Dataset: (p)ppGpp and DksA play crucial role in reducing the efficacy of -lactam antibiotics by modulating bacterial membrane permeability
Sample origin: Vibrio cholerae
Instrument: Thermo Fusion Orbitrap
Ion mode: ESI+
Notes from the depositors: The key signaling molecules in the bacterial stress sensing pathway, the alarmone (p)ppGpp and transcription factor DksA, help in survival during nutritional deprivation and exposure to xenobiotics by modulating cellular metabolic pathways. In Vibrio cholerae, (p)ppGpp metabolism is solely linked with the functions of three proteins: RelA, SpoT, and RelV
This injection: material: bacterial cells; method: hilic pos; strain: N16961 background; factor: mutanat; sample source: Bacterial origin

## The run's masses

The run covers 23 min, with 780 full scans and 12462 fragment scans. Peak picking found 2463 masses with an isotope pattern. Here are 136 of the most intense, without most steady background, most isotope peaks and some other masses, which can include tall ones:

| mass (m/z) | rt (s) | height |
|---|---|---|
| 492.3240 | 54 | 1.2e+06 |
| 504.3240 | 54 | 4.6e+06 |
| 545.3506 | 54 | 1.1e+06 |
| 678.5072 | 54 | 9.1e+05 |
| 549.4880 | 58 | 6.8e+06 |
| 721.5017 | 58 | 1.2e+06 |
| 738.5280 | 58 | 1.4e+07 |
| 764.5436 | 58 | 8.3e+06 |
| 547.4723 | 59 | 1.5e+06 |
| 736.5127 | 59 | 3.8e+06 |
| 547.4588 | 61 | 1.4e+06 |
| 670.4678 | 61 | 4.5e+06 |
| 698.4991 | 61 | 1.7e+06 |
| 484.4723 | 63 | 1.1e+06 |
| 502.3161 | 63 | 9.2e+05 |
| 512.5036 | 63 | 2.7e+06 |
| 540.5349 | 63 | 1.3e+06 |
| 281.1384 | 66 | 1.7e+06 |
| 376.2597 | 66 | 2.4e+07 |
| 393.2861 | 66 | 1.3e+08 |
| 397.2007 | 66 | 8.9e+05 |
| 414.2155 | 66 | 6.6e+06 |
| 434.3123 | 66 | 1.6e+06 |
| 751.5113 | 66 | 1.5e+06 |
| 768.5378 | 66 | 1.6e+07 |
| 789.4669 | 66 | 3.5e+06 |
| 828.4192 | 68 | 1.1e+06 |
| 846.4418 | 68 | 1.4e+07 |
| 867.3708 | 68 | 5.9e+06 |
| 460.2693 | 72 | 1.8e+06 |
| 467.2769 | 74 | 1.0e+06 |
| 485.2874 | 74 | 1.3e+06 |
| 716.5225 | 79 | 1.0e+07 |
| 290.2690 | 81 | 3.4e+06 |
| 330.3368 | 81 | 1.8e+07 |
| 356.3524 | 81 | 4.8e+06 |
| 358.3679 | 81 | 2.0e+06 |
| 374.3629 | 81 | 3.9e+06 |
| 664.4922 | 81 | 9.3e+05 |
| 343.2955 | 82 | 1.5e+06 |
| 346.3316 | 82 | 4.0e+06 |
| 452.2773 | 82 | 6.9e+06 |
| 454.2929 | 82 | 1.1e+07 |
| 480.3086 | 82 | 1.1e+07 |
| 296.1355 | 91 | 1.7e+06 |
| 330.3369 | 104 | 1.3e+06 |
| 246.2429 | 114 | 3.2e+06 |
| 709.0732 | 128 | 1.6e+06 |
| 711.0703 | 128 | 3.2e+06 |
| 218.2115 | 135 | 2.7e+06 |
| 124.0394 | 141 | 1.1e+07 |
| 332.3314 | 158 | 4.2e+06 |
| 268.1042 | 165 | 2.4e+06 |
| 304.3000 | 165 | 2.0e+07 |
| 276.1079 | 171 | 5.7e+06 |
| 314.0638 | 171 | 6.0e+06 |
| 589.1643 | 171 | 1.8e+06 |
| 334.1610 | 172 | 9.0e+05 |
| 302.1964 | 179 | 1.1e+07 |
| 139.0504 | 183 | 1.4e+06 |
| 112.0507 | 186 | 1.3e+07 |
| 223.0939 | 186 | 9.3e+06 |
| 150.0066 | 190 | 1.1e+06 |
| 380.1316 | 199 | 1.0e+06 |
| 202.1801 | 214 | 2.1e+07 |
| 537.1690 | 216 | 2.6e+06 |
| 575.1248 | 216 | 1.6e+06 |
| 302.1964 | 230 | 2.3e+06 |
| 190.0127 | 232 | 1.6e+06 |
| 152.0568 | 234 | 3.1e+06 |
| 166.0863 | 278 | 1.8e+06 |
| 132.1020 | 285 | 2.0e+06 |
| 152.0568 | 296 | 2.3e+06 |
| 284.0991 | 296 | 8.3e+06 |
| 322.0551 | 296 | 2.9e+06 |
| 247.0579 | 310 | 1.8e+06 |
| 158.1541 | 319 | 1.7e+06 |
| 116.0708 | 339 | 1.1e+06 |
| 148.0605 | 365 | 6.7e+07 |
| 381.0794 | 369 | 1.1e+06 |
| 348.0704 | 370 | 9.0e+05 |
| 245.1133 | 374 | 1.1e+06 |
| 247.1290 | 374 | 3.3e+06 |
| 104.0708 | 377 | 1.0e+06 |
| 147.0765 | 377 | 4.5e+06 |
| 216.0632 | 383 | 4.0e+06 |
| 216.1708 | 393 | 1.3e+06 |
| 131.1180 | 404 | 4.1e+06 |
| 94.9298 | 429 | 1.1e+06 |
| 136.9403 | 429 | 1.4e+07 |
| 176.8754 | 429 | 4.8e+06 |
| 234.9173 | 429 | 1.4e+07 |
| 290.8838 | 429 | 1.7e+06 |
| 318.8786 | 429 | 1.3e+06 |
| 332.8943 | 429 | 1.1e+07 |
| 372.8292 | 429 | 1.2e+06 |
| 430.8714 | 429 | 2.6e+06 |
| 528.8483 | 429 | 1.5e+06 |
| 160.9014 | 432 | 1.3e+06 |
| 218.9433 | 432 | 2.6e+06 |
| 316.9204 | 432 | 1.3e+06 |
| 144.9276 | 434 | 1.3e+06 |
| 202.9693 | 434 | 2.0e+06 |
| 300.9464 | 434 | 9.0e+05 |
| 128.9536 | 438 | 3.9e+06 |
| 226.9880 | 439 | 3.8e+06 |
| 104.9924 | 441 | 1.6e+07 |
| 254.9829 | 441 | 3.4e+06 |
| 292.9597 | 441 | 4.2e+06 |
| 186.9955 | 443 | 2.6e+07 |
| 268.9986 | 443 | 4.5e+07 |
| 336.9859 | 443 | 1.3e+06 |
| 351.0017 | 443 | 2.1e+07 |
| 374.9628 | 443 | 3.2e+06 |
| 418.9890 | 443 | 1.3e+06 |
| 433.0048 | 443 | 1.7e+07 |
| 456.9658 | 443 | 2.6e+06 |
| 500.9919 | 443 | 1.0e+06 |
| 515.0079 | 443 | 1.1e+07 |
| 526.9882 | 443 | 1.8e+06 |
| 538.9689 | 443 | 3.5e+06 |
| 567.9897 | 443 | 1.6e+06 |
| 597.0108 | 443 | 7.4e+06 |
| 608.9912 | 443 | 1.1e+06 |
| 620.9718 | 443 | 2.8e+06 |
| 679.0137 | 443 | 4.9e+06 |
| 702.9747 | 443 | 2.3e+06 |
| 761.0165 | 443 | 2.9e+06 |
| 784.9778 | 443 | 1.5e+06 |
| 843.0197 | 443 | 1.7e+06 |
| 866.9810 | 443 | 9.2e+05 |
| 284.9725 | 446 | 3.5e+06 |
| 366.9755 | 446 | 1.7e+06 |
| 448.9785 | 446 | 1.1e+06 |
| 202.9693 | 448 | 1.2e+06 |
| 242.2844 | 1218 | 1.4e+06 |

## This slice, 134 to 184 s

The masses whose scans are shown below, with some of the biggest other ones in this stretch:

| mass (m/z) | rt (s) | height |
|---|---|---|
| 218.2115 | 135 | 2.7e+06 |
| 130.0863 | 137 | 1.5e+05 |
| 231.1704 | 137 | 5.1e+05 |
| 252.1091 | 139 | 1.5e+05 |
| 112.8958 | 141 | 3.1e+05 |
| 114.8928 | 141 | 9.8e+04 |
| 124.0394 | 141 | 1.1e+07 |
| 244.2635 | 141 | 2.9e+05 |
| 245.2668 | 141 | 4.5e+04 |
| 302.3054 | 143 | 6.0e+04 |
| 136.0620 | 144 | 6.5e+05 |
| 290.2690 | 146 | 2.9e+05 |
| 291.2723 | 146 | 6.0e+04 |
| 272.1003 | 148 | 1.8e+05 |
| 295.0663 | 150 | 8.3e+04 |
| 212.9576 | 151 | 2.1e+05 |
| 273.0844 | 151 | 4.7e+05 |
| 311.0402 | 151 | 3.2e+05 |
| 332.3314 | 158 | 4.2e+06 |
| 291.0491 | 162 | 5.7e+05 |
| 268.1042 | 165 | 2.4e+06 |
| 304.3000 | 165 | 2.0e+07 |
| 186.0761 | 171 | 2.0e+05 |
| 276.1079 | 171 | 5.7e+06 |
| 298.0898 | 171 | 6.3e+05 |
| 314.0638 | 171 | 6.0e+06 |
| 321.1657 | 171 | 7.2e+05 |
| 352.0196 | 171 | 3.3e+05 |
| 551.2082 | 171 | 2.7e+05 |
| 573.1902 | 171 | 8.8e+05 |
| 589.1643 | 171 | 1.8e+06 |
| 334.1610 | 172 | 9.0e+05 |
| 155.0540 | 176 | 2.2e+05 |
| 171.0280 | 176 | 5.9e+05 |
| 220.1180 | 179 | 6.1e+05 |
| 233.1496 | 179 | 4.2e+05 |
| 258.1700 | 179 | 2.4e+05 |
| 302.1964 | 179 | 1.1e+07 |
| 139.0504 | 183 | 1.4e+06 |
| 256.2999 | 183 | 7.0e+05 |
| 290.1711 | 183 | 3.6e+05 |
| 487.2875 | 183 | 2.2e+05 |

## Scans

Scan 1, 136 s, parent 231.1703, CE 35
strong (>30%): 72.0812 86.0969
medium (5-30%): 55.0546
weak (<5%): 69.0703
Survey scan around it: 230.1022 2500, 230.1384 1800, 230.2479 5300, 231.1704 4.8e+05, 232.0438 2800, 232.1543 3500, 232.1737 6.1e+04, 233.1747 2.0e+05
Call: Putatively ValylIsoleucine (C11H22N2O3, [M+H]+): CCC(C)C(NC(=O)C(N)C(C)C)C(=O)O A positional isomer or stereoisomer could give the same spectrum.

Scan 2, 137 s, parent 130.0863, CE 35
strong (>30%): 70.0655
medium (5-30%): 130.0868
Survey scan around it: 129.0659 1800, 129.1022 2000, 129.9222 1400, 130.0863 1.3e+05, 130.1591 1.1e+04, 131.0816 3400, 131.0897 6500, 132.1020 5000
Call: Composition C6H12NO2+; not identified further.
Candidates for C6H11NO2 [M+H]+, with the chance of each:
0.20 O=C(O)CC1CCCN1
0.12 Methyl D-prolinate, COC(=O)C1CCCN1
0.04 methyl 3,3-dimethylaziridine-2-carboxylate, COC(=O)C1NC1(C)C
0.64 something else

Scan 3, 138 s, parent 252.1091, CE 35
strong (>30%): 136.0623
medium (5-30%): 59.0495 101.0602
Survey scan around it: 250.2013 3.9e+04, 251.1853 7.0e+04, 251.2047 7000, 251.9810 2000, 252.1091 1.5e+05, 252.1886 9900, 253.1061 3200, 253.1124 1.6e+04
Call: Tentatively Deoxyadenosine, Nc1ncnc2c1ncn2C1CC(O)C(CO)O1 (C10H13N5O3, [M+H]+).
Candidates for C10H13N5O3 [M+H]+, with the chance of each:
0.55 Deoxyadenosine, Nc1ncnc2c1ncn2C1CC(O)C(CO)O1
0.05 5'-deoxyadenosine, CC1OC(n2cnc3c(N)ncnc32)C(O)C1O
0.40 something else

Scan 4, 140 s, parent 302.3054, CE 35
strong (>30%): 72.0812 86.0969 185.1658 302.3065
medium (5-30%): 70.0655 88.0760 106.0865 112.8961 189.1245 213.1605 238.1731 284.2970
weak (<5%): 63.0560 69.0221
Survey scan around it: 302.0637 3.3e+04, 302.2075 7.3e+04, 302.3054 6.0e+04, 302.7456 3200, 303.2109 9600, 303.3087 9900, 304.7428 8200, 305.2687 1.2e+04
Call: Composition C18H40NO2+; not identified further.

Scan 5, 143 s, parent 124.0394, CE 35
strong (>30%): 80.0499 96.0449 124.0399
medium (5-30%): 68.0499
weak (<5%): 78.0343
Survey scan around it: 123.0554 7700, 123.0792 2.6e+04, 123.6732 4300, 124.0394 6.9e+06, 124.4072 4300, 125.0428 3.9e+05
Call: Composition C6H6NO2+; not identified further.

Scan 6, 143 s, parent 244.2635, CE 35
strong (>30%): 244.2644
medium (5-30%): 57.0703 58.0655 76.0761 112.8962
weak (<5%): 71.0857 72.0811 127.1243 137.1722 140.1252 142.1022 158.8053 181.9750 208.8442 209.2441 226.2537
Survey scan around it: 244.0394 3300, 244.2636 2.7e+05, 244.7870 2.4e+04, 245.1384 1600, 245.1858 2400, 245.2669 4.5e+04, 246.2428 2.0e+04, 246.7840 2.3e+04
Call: C15H34NO+; most likely C15H33NO as [M+H]+. No structure assigned.
Candidates for C15H33NO [M+H]+, with the chance of each:
0.10 2-[dodecyl(methyl)amino]ethanol, CCCCCCCCCCCCN(C)CCO
0.09 laurixamine, CCCCCCCCCCCCOCCCN
0.81 something else

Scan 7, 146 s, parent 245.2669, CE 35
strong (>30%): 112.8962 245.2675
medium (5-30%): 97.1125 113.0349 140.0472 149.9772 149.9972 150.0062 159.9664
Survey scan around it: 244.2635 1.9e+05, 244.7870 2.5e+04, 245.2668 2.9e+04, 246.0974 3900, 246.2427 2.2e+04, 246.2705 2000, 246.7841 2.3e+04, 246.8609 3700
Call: Composition C15H34NO+; not identified further. The selected precursor is its M+1 isotope peak.

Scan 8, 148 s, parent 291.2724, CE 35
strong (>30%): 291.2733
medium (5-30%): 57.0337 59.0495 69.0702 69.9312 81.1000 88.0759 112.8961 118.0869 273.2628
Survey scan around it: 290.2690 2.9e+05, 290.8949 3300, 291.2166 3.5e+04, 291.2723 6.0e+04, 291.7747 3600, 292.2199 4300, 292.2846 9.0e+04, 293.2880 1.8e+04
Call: C16H36NO3+; most likely C16H35NO3 as [M+H]+. No structure assigned. The selected precursor is its M+1 isotope peak.

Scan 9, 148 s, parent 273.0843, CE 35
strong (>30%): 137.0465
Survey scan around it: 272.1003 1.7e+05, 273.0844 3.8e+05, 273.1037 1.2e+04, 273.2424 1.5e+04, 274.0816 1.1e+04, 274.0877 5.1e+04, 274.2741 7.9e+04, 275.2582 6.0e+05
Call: Composition C10H9N8O2+; not identified further.

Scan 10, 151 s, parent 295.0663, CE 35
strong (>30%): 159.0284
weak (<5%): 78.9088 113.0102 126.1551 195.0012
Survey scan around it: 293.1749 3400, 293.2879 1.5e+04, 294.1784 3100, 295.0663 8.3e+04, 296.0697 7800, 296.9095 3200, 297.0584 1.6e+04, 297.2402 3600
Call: Appears at about the same time as scan 9, and together they fit one molecule, C10H8N8O2, as [M+H]+ there and [M+Na]+ here. That would make the ion C10H8N8NaO2+.

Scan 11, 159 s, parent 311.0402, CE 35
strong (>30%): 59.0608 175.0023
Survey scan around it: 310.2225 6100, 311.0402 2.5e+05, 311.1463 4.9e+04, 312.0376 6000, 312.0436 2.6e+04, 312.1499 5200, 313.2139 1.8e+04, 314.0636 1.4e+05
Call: Appears at about the same time as scan 9, and together they fit one molecule, C10H8N8O2, as [M+H]+ there and [M+K]+ here. The ion is then C10H8KN8O2+.

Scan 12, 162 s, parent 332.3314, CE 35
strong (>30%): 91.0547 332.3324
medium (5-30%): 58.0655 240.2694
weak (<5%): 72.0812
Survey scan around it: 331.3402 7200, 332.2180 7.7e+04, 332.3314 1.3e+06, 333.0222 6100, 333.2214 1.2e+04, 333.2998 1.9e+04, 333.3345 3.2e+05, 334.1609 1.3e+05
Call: Composition C23H42N+; not identified further.

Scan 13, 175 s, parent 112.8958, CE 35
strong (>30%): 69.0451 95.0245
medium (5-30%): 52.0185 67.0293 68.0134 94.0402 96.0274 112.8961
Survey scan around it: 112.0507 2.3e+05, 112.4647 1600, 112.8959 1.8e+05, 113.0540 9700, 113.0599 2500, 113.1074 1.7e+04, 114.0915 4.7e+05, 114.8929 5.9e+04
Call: Unknown.

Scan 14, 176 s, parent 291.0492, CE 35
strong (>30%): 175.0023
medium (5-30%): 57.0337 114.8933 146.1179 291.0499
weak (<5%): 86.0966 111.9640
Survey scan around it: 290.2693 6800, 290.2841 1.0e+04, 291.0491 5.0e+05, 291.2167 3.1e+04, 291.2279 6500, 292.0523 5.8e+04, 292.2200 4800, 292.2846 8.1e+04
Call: Formula candidates: C8H12N4O6P+, score 0.37.

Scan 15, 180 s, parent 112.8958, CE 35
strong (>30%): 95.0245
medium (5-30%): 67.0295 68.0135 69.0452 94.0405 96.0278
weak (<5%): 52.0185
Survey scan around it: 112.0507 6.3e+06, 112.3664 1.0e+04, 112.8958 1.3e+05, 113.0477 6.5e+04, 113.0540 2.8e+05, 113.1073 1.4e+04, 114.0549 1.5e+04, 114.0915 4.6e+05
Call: Not annotated. The spectrum may be mixed.

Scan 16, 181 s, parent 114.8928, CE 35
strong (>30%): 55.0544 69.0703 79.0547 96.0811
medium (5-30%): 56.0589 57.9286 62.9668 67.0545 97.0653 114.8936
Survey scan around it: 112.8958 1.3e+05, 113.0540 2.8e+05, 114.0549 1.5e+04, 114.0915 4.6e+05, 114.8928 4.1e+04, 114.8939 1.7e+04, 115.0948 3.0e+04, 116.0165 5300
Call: No annotation. The spectrum may be mixed.

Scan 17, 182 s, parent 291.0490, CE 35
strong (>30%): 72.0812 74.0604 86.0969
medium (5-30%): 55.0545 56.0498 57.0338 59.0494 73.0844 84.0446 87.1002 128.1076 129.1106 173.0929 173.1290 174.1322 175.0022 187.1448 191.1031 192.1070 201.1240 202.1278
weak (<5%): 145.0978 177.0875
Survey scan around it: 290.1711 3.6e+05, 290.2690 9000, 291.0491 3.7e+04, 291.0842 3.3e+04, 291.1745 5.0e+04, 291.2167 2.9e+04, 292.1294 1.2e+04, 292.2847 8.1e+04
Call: Formula candidates: C8H12N4O6P+, score 0.49. The spectrum may be mixed.

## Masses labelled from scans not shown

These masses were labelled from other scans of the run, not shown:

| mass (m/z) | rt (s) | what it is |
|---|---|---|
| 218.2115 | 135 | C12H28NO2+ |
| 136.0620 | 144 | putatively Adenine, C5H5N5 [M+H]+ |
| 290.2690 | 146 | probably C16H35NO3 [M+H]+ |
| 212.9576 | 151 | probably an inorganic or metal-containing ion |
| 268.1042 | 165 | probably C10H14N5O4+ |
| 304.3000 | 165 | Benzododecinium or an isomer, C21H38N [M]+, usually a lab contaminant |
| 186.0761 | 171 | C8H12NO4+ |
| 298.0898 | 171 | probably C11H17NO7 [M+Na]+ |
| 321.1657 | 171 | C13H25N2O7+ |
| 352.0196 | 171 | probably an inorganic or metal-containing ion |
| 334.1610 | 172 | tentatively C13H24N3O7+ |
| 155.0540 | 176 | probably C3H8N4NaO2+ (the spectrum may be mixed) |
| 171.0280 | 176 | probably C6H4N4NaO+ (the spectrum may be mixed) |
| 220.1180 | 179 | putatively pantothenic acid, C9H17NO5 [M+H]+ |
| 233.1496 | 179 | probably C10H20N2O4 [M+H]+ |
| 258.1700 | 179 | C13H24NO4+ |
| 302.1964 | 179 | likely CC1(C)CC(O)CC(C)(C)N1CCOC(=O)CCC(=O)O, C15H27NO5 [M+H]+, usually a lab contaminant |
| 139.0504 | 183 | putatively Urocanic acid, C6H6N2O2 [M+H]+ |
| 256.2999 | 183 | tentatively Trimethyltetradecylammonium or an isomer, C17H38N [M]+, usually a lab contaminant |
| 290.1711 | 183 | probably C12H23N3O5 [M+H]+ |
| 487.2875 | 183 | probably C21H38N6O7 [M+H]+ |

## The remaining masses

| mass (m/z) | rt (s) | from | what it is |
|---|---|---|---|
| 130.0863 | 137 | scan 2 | C6H12NO2+ |
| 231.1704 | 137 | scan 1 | putatively ValylIsoleucine or an isomer, C11H22N2O3 [M+H]+ |
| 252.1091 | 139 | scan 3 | tentatively Deoxyadenosine, C10H13N5O3 [M+H]+ |
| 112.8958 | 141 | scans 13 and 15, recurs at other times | no label (perhaps background, or a peak's tail) |
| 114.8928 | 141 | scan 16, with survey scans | probably an isotope peak of 112.8958 |
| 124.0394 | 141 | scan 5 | C6H6NO2+ |
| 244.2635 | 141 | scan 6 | probably C15H33NO [M+H]+ |
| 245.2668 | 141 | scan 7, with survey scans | probably an isotope peak of 244.2635 |
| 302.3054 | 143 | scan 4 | C18H40NO2+ |
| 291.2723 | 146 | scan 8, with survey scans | probably an isotope peak of 290.2690 |
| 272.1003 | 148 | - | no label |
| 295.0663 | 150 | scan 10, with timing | probably [M+Na]+ of the molecule that gives 273.0844 (C10H8N8O2) |
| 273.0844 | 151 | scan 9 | C10H9N8O2+, which with 295.0663 and 311.0402 fits [M+H]+ of C10H8N8O2 |
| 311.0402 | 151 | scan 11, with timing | probably [M+K]+ of the molecule that gives 273.0844 (C10H8N8O2) |
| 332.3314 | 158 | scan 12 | C23H42N+ |
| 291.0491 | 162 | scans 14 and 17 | no label |
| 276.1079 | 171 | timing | probably [M+H]+ of the molecule that gives 298.0898 (C11H17NO7) |
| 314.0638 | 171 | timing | probably [M+K]+ of the molecule that gives 298.0898 (C11H17NO7) |
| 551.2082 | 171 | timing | probably [2M+H]+ of the molecule that gives 298.0898 (C11H17NO7) |
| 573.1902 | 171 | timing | probably [2M+Na]+ of the molecule that gives 298.0898 (C11H17NO7) |
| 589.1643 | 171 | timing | probably [2M+K]+ of the molecule that gives 298.0898 (C11H17NO7) |

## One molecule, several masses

- At 151 s, 3 masses probably come from one molecule, C10H8N8O2: 273.0844 [M+H]+, 295.0663 [M+Na]+ and 311.0402 [M+K]+.
- At 171 s, 6 masses probably come from one molecule, C11H17NO7: 298.0898 [M+Na]+, 276.1079 [M+H]+, 314.0638 [M+K]+, 551.2082 [2M+H]+, 573.1902 [2M+Na]+ and 589.1643 [2M+K]+.